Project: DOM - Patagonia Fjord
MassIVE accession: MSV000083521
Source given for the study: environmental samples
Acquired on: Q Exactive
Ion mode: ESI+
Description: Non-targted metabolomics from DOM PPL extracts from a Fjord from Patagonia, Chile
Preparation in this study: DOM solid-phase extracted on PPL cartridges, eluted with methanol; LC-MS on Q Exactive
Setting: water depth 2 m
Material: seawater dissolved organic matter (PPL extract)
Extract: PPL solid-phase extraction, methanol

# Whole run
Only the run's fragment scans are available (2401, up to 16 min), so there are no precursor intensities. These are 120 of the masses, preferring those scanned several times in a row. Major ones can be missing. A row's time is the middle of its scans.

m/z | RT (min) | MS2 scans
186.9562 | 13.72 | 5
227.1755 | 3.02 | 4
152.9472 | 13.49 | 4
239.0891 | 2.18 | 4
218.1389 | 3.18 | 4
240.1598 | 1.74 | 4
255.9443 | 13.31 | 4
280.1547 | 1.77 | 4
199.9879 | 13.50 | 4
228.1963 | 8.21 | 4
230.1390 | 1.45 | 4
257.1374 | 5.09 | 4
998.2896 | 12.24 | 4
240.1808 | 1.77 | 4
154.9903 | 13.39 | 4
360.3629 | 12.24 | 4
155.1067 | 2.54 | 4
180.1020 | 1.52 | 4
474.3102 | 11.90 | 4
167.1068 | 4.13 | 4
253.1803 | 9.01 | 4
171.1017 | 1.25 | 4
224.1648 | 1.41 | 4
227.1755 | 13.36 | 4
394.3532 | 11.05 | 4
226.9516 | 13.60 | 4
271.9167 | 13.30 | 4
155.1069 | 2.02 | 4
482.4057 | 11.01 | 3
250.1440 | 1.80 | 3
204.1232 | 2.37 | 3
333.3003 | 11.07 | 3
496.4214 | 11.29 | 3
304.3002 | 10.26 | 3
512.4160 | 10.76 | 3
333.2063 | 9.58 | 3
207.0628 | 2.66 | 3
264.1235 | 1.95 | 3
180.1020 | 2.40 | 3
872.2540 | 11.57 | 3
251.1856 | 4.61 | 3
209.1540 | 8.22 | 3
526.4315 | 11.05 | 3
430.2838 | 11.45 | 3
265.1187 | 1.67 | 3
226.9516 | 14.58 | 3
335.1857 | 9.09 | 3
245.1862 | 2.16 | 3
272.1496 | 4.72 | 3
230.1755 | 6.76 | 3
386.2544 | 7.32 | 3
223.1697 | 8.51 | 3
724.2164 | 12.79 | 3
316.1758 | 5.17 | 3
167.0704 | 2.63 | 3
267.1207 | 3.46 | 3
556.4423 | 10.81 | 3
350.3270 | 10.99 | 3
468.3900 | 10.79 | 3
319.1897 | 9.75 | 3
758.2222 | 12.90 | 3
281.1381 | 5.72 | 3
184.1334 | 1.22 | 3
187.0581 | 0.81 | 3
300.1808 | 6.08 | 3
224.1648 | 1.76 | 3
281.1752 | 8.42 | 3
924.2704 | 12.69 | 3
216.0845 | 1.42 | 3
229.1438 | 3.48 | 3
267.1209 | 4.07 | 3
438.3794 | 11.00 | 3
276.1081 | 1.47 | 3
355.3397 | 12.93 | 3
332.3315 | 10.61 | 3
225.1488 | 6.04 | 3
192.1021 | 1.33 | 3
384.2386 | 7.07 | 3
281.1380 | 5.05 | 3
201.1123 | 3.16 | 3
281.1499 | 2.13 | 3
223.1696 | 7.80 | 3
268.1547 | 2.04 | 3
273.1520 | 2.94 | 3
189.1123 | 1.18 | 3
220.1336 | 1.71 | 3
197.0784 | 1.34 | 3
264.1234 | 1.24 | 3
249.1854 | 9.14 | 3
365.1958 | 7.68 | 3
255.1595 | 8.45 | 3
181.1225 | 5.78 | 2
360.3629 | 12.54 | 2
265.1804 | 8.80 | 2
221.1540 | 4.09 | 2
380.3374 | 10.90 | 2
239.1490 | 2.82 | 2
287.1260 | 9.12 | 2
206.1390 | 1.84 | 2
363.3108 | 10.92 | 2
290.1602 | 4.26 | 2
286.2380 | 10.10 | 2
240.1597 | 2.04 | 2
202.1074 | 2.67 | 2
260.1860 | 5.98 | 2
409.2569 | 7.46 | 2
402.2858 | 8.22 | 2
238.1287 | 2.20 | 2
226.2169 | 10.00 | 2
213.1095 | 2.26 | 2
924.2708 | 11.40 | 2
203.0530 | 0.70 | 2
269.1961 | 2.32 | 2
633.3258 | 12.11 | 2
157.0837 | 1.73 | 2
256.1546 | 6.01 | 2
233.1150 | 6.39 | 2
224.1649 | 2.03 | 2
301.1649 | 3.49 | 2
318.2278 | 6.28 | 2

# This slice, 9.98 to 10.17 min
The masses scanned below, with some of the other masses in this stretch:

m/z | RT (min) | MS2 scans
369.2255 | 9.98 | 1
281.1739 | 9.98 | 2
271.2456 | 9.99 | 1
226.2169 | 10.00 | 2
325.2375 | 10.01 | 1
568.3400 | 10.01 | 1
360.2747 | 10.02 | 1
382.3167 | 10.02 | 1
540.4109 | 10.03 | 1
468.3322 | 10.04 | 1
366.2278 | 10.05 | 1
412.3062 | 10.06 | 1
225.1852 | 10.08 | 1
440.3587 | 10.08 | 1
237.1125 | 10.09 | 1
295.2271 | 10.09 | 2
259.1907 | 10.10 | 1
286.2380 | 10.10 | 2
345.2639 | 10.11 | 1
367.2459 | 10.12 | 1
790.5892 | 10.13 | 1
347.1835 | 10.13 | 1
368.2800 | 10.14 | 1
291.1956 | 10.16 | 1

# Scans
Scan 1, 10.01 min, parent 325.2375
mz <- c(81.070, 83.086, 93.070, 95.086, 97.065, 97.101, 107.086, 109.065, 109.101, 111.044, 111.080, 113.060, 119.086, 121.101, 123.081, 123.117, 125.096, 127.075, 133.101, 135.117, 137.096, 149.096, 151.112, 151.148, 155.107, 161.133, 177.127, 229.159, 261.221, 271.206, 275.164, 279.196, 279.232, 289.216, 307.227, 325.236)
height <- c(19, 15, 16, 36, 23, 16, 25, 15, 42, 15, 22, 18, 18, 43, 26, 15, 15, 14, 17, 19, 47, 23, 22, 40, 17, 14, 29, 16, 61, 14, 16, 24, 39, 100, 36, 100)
The ion is C19H33O4+. Estimated probability 0.98.
Peak formulas, by exact mass:
- 325.236: precursor
- 307.227: C19H31O3+
- 289.216: C19H29O2+
- 279.232: C18H31O2+
- 279.196: C17H27O3+
- 271.206: C19H27O+
- 261.221: C18H29O+
- 229.159: C16H21O+
- 177.127: C12H17O+
- 161.133: C12H17+
- 155.107: C9H15O2+
- 151.148: C11H19+
- 151.112: C10H15O+
- 137.096: C9H13O+
- 135.117: C10H15+
- 127.075: C7H11O2+
- 125.096: C8H13O+
- 123.117: C9H15+
- 119.086: C9H11+
- 113.060: C6H9O2+
- 111.080: C7H11O+
- 111.044: C6H7O2+
- 109.101: C8H13+
- 109.065: C7H9O+
- 107.086: C8H11+
- 97.101: C7H13+
- 97.065: C6H9O+
- 95.086: C7H11+
- 93.070: C7H9+
- 83.086: C6H11+
- 81.070: C6H9+

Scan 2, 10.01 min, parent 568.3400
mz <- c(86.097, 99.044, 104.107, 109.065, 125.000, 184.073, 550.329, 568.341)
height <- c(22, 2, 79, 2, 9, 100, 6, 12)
Fragments are those of a lysophosphatidylcholine. Mass fits LPC 22:6, C30H50NO7P, as [M+H]+.
Peak formulas, by exact mass:
- 568.341: precursor
- 550.329: C30H49NO6P+
- 184.073: C5H15NO4P+
- 125.000: C2H6O4P+
- 104.107: C5H14NO+
- 86.097: C5H12N+

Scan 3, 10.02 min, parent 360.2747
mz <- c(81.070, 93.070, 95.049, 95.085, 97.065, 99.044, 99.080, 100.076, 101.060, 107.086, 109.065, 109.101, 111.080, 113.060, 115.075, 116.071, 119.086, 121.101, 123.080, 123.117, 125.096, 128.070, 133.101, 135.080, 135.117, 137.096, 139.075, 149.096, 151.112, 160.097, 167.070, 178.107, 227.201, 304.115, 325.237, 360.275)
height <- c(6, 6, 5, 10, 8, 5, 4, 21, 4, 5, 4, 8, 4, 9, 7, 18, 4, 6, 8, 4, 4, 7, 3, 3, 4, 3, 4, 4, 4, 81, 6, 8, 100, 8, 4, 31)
C19H38NO5+; most likely C19H37NO5 as [M+H]+. No structure assigned. Estimated probability 0.91.
Peak formulas, by exact mass:
- 360.275: precursor
- 227.201: C14H27O2+
- 178.107: C7H16NO4+
- 167.070: C9H11O3+
- 160.097: C7H14NO3+
- 139.075: C8H11O2+
- 128.070: C6H10NO2+
- 125.096: C8H13O+
- 119.086: C9H11+
- 116.071: C5H10NO2+
- 115.075: C6H11O2+
- 113.060: C6H9O2+
- 111.080: C7H11O+
- 109.101: C8H13+
- 109.065: C7H9O+
- 107.086: C8H11+
- 100.076: C5H10NO+
- 99.044: C5H7O2+
- 97.065: C6H9O+
- 95.085: C7H11+
- 95.049: C6H7O+
- 93.070: C7H9+
- 81.070: C6H9+

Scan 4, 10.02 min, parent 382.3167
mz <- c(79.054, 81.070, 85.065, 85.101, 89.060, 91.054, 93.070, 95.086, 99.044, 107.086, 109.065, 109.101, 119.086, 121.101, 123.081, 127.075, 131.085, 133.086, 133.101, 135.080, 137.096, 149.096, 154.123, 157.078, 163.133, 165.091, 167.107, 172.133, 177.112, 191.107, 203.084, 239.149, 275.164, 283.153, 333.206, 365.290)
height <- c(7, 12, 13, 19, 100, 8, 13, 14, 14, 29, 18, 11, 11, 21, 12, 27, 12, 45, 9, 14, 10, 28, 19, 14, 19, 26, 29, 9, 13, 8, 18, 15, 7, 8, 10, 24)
C19H44NO6+; most likely C19H40O6 as [M+NH4]+. No structure assigned. Estimated probability 0.94. Likely class: Organooxygen compounds.
Peak formulas, by exact mass:
- 365.290: C19H41O6+
- 239.149: C10H23O6+
- 177.112: C8H17O4+
- 172.133: C9H18NO2+
- 167.107: C10H15O2+
- 165.091: C10H13O2+
- 163.133: C8H19O3+
- 154.123: C9H16NO+
- 137.096: C9H13O+
- 131.085: C10H11+
- 127.075: C7H11O2+
- 119.086: C9H11+
- 109.101: C8H13+
- 109.065: C7H9O+
- 107.086: C8H11+
- 99.044: C5H7O2+
- 95.086: C7H11+
- 93.070: C7H9+
- 91.054: C7H7+
- 89.060: C4H9O2+
- 85.101: C6H13+
- 85.065: C5H9O+
- 81.070: C6H9+
- 79.054: C6H7+

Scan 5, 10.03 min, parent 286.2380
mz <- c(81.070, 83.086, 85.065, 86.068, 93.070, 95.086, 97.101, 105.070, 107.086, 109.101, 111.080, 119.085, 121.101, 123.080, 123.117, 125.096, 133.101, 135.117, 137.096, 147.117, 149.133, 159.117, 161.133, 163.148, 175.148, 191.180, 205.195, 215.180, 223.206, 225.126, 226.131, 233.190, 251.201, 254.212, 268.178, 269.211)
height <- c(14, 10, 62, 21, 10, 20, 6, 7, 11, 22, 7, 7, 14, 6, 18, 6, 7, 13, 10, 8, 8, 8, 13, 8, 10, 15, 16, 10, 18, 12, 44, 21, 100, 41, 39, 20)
The ion is C16H32NO3+. Estimated probability 1.00.
Peak formulas, by exact mass:
- 269.211: C16H29O3+
- 254.212: C15H28NO2+
- 251.201: C16H27O2+
- 233.190: C16H25O+
- 223.206: C15H27O+
- 215.180: C16H23+
- 205.195: C15H25+
- 191.180: C14H23+
- 175.148: C13H19+
- 149.133: C11H17+
- 147.117: C11H15+
- 137.096: C9H13O+
- 135.117: C10H15+
- 125.096: C8H13O+
- 123.117: C9H15+
- 119.085: C9H11+
- 111.080: C7H11O+
- 109.101: C8H13+
- 107.086: C8H11+
- 105.070: C8H9+
- 97.101: C7H13+
- 95.086: C7H11+
- 93.070: C7H9+
- 85.065: C5H9O+
- 83.086: C6H11+
- 81.070: C6H9+

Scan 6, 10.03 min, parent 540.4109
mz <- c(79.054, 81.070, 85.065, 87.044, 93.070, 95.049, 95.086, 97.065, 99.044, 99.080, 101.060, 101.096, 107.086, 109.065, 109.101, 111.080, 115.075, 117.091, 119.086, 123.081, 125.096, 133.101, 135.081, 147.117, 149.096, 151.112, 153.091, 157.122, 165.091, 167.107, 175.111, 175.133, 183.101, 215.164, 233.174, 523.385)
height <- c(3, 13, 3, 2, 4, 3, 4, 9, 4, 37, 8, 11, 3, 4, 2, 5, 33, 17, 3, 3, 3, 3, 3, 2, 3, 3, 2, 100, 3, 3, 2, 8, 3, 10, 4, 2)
C27H58NO9+; most likely C27H54O9 as [M+NH4]+. No structure assigned. Estimated probability 0.94. Likely class: Organooxygen compounds.
Peak formulas, by exact mass:
- 215.164: C12H23O3+
- 175.133: C9H19O3+
- 157.122: C9H17O2+
- 117.091: C6H13O2+
- 115.075: C6H11O2+
- 111.080: C7H11O+
- 109.065: C7H9O+
- 101.096: C6H13O+
- 101.060: C5H9O2+
- 99.080: C6H11O+
- 99.044: C5H7O2+
- 97.065: C6H9O+
- 81.070: C6H9+
Chance of each structure for C27H54O9 [M+NH4]+:
- 0.20 C=CCOCC(C)OCC(C)OCC(C)OCC(C)OCC(C)OCC(C)OCC(C)OCC(C)O (in silico)
- 0.80 not listed

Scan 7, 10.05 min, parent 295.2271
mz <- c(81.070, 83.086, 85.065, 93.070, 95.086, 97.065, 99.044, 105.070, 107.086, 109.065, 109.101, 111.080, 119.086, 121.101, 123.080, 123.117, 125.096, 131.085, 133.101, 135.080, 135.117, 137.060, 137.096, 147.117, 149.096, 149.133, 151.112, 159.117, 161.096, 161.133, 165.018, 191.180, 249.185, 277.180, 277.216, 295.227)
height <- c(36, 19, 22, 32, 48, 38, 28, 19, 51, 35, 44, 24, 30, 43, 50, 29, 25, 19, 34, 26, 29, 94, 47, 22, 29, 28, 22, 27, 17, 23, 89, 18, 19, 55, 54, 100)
The ion is C18H31O3+. Estimated probability 1.00.
Peak formulas, by exact mass:
- 295.227: precursor
- 277.216: C18H29O2+
- 249.185: C16H25O2+
- 191.180: C14H23+
- 161.133: C12H17+
- 161.096: C11H13O+
- 159.117: C12H15+
- 151.112: C10H15O+
- 149.133: C11H17+
- 147.117: C11H15+
- 137.096: C9H13O+
- 137.060: C8H9O2+
- 135.117: C10H15+
- 131.085: C10H11+
- 125.096: C8H13O+
- 123.117: C9H15+
- 119.086: C9H11+
- 111.080: C7H11O+
- 109.101: C8H13+
- 109.065: C7H9O+
- 107.086: C8H11+
- 105.070: C8H9+
- 99.044: C5H7O2+
- 97.065: C6H9O+
- 95.086: C7H11+
- 93.070: C7H9+
- 85.065: C5H9O+
- 83.086: C6H11+
- 81.070: C6H9+

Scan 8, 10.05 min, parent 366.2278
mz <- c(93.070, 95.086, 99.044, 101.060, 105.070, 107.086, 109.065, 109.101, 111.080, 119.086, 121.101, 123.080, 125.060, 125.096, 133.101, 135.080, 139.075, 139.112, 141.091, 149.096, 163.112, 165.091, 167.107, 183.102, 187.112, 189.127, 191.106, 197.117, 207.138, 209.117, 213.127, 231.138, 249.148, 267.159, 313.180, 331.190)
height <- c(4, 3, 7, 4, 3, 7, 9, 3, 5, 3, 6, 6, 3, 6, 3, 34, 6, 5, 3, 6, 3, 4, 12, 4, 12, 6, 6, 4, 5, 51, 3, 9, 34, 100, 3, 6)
The ion is C20H32NO5+. Estimated probability 1.00.
Peak formulas, by exact mass:
- 331.190: C20H27O4+
- 267.159: C15H23O4+
- 249.148: C15H21O3+
- 231.138: C15H19O2+
- 209.117: C12H17O3+
- 207.138: C13H19O2+
- 197.117: C11H17O3+
- 191.106: C12H15O2+
- 189.127: C13H17O+
- 187.112: C13H15O+
- 167.107: C10H15O2+
- 139.112: C9H15O+
- 139.075: C8H11O2+
- 125.096: C8H13O+
- 111.080: C7H11O+
- 109.065: C7H9O+
- 107.086: C8H11+
- 99.044: C5H7O2+
- 93.070: C7H9+

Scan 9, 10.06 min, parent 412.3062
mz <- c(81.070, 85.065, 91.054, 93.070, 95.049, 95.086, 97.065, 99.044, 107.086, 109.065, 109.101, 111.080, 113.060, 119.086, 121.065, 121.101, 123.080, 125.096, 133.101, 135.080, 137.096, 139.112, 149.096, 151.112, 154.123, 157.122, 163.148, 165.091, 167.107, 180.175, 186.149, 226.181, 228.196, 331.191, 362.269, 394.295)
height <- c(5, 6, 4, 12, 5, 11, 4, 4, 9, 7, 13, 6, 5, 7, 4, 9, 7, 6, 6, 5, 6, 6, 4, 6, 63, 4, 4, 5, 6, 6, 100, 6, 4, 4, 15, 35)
C23H42NO5+; most likely C23H41NO5 as [M+H]+. No structure assigned. Estimated probability 0.82.
Peak formulas, by exact mass:
- 394.295: C23H40NO4+
- 362.269: C22H36NO3+
- 228.196: C13H26NO2+
- 226.181: C13H24NO2+
- 186.149: C10H20NO2+
- 180.175: C12H22N+
- 167.107: C10H15O2+
- 165.091: C10H13O2+
- 157.122: C9H17O2+
- 154.123: C9H16NO+
- 151.112: C10H15O+
- 139.112: C9H15O+
- 137.096: C9H13O+
- 125.096: C8H13O+
- 121.065: C8H9O+
- 119.086: C9H11+
- 113.060: C6H9O2+
- 111.080: C7H11O+
- 109.101: C8H13+
- 109.065: C7H9O+
- 107.086: C8H11+
- 99.044: C5H7O2+
- 97.065: C6H9O+
- 95.086: C7H11+
- 95.049: C6H7O+
- 93.070: C7H9+
- 85.065: C5H9O+
- 81.070: C6H9+

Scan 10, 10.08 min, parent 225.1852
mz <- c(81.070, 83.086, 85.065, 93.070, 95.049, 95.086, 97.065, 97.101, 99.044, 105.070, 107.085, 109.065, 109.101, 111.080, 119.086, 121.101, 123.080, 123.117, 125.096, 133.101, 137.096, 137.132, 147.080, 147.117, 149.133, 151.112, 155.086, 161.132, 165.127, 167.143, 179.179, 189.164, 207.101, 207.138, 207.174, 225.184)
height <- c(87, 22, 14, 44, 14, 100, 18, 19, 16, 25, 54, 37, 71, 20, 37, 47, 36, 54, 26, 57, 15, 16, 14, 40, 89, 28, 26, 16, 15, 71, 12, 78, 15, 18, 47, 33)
The ion is C14H25O2+. Estimated probability 1.00.
Peak formulas, by exact mass:
- 225.184: precursor
- 207.174: C14H23O+
- 189.164: C14H21+
- 179.179: C13H23+
- 167.143: C11H19O+
- 165.127: C11H17O+
- 161.132: C12H17+
- 151.112: C10H15O+
- 149.133: C11H17+
- 147.117: C11H15+
- 137.132: C10H17+
- 137.096: C9H13O+
- 125.096: C8H13O+
- 123.117: C9H15+
- 119.086: C9H11+
- 111.080: C7H11O+
- 109.101: C8H13+
- 109.065: C7H9O+
- 107.085: C8H11+
- 105.070: C8H9+
- 99.044: C5H7O2+
- 97.101: C7H13+
- 97.065: C6H9O+
- 95.086: C7H11+
- 95.049: C6H7O+
- 93.070: C7H9+
- 85.065: C5H9O+
- 83.086: C6H11+
- 81.070: C6H9+

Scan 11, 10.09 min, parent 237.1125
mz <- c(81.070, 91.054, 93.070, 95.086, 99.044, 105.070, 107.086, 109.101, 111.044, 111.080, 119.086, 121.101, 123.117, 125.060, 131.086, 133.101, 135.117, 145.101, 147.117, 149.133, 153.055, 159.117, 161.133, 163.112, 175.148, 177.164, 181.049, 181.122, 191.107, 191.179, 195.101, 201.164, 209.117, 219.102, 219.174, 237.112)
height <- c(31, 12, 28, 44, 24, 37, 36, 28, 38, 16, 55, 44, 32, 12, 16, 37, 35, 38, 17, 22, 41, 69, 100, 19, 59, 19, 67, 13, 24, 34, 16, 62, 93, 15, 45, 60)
The ion is C13H17O4+. Estimated probability 0.98.
Peak formulas, by exact mass:
- 237.112: precursor
- 219.102: C13H15O3+
- 209.117: C12H17O3+
- 195.101: C11H15O3+
- 191.107: C12H15O2+
- 181.122: C11H17O2+
- 181.049: C9H9O4+
- 163.112: C11H15O+
- 159.117: C12H15+
- 153.055: C8H9O3+
- 149.133: C11H17+
- 147.117: C11H15+
- 145.101: C11H13+
- 135.117: C10H15+
- 131.086: C10H11+
- 125.060: C7H9O2+
- 123.117: C9H15+
- 119.086: C9H11+
- 111.080: C7H11O+
- 111.044: C6H7O2+
- 109.101: C8H13+
- 107.086: C8H11+
- 105.070: C8H9+
- 99.044: C5H7O2+
- 95.086: C7H11+
- 93.070: C7H9+
- 91.054: C7H7+
- 81.070: C6H9+

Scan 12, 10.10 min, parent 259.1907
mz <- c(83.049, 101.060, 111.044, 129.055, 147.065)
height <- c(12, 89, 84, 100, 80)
[M+H]+ of C14H26O4; probably Mono(2-ethylhexyl) adipate, CCCCC(CC)COC(=O)CCCCC(=O)O or a near isomer. Estimated probability 0.82. Likely class: Fatty Acyls.
Peak formulas, by exact mass:
- 147.065: C6H11O4+
- 129.055: C6H9O3+
- 111.044: C6H7O2+
- 101.060: C5H9O2+
- 83.049: C5H7O+
Chance of each structure for C14H26O4 [M+H]+:
- 0.40 Mono(2-ethylhexyl) adipate, CCCCC(CC)COC(=O)CCCCC(=O)O
- 0.04 Diisobutyl adipate, CC(C)COC(=O)CCCCC(=O)OCC(C)C
- 0.56 not listed

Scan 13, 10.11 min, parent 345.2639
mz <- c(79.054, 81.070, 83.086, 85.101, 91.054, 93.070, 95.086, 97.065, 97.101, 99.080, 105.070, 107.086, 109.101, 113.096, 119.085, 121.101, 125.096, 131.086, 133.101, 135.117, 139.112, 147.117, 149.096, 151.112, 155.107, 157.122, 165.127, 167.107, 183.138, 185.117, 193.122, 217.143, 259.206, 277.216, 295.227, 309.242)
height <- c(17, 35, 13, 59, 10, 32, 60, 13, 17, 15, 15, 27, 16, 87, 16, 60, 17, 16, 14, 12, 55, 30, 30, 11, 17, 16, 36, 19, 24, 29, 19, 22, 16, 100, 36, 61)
A weak lead: FA 18:1;O3 methyl ester, C19H36O5, [M+H]+. Estimated probability 0.54.
Peak formulas, by exact mass:
- 309.242: C19H33O3+
- 295.227: C18H31O3+
- 277.216: C18H29O2+
- 259.206: C18H27O+
- 217.143: C11H21O4+
- 185.117: C10H17O3+
- 183.138: C11H19O2+
- 167.107: C10H15O2+
- 165.127: C11H17O+
- 157.122: C9H17O2+
- 155.107: C9H15O2+
- 151.112: C10H15O+
- 147.117: C11H15+
- 139.112: C9H15O+
- 135.117: C10H15+
- 131.086: C10H11+
- 125.096: C8H13O+
- 119.085: C9H11+
- 113.096: C7H13O+
- 109.101: C8H13+
- 107.086: C8H11+
- 105.070: C8H9+
- 99.080: C6H11O+
- 97.101: C7H13+
- 97.065: C6H9O+
- 95.086: C7H11+
- 93.070: C7H9+
- 91.054: C7H7+
- 85.101: C6H13+
- 83.086: C6H11+
- 81.070: C6H9+
- 79.054: C6H7+

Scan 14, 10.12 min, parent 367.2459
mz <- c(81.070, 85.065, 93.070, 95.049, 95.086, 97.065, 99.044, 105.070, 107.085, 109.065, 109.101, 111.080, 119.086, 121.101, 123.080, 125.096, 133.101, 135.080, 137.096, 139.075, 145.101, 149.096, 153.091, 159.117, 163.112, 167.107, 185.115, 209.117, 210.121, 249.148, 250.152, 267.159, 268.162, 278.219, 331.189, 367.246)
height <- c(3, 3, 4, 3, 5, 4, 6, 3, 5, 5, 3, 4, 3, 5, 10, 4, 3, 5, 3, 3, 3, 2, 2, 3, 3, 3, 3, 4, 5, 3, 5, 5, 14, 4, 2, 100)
Appears at about the same time as scan 13, and together they fit one molecule, C19H36O5, as [M+H]+ there and [M+Na]+ here. So this ion is probably C19H36NaO5+.
Peak formulas, by exact mass:
- 367.246: precursor
- 185.115: C8H18NaO3+
- 167.107: C10H15O2+
- 163.112: C11H15O+
- 159.117: C12H15+
- 153.091: C9H13O2+
- 145.101: C11H13+
- 139.075: C8H11O2+
- 137.096: C9H13O+
- 125.096: C8H13O+
- 119.086: C9H11+
- 111.080: C7H11O+
- 109.101: C8H13+
- 109.065: C7H9O+
- 107.085: C8H11+
- 105.070: C8H9+
- 99.044: C5H7O2+
- 97.065: C6H9O+
- 95.086: C7H11+
- 95.049: C6H7O+
- 93.070: C7H9+
- 85.065: C5H9O+
- 81.070: C6H9+

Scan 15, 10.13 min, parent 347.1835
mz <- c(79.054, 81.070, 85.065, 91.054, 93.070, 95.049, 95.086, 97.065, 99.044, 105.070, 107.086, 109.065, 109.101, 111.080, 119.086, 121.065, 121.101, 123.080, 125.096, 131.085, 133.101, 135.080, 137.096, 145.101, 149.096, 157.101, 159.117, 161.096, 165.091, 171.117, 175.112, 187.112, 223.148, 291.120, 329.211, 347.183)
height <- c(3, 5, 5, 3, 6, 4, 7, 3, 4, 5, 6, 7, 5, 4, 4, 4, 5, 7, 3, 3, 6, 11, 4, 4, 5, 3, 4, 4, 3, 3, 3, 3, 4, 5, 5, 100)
Candidate ion formulas, none certain: C18H28NaO5+, score 0.11. Mass differences fit C4H8 to 291.120. By mass alone: 171.117 C13H15+, 165.091 C10H13O2+, 159.117 C12H15+, 157.101 C12H13+, 145.101 C11H13+, 137.096 C9H13O+, 131.085 C10H11+, 125.096 C8H13O+, 121.065 C8H9O+, 119.086 C9H11+, 111.080 C7H11O+, 109.101 C8H13+, 109.065 C7H9O+, 107.086 C8H11+, 105.070 C8H9+, 99.044 C5H7O2+, 97.065 C6H9O+, 95.086 C7H11+, 95.049 C6H7O+, 93.070 C7H9+, 91.054 C7H7+, 85.065 C5H9O+, 81.070 C6H9+, 79.054 C6H7+.

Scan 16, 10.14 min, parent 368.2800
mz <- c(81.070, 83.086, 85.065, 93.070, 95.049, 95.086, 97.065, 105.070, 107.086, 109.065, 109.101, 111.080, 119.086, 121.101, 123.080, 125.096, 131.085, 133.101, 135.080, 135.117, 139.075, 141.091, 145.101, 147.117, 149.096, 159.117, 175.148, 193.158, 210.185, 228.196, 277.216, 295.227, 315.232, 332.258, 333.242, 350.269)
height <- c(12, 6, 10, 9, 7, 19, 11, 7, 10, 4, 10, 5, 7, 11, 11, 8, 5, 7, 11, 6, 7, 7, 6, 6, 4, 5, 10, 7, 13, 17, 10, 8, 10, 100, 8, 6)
The ion is C21H38NO4+. Estimated probability 0.99.
Peak formulas, by exact mass:
- 350.269: C21H36NO3+
- 333.242: C21H33O3+
- 332.258: C21H34NO2+
- 315.232: C21H31O2+
- 295.227: C18H31O3+
- 277.216: C18H29O2+
- 228.196: C13H26NO2+
- 210.185: C13H24NO+
- 193.158: C13H21O+
- 175.148: C13H19+
- 159.117: C12H15+
- 147.117: C11H15+
- 145.101: C11H13+
- 141.091: C8H13O2+
- 139.075: C8H11O2+
- 135.117: C10H15+
- 131.085: C10H11+
- 125.096: C8H13O+
- 119.086: C9H11+
- 111.080: C7H11O+
- 109.101: C8H13+
- 109.065: C7H9O+
- 107.086: C8H11+
- 105.070: C8H9+
- 97.065: C6H9O+
- 95.086: C7H11+
- 95.049: C6H7O+
- 93.070: C7H9+
- 85.065: C5H9O+
- 83.086: C6H11+
- 81.070: C6H9+

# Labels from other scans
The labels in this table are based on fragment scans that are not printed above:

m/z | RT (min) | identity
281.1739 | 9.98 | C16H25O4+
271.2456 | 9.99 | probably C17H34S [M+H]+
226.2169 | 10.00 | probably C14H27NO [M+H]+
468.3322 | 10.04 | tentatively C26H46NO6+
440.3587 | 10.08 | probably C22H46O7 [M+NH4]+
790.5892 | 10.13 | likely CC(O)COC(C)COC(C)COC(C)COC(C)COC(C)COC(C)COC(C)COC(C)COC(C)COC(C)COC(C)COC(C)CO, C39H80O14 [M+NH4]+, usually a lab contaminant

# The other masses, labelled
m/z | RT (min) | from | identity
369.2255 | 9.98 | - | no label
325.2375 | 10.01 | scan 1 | C19H33O4+
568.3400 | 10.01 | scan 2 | LPC 22:6, C30H50NO7P [M+H]+
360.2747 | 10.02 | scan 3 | probably C19H37NO5 [M+H]+
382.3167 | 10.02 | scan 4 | probably C19H40O6 [M+NH4]+
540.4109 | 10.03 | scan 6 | probably C27H54O9 [M+NH4]+
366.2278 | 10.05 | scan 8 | C20H32NO5+
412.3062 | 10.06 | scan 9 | probably C23H41NO5 [M+H]+
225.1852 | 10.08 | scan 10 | C14H25O2+
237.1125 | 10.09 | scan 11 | C13H17O4+
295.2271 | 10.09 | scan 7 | C18H31O3+
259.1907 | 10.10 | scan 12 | likely Mono(2-ethylhexyl) adipate or an isomer, C14H26O4 [M+H]+, usually a lab contaminant
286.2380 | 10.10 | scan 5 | C16H32NO3+
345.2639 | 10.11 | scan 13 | tentatively FA 18:1;O3 methyl ester, C19H36O5 [M+H]+
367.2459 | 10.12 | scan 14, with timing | probably [M+Na]+ of the molecule that gives 345.2639 (tentatively FA 18:1;O3 methyl ester)
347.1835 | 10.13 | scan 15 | no label
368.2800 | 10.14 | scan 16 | C21H38NO4+
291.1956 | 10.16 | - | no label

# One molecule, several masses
- At 10.11 min, 2 masses probably come from one molecule, tentatively FA 18:1;O3 methyl ester (C19H36O5): 345.2639 [M+H]+ and 367.2459 [M+Na]+.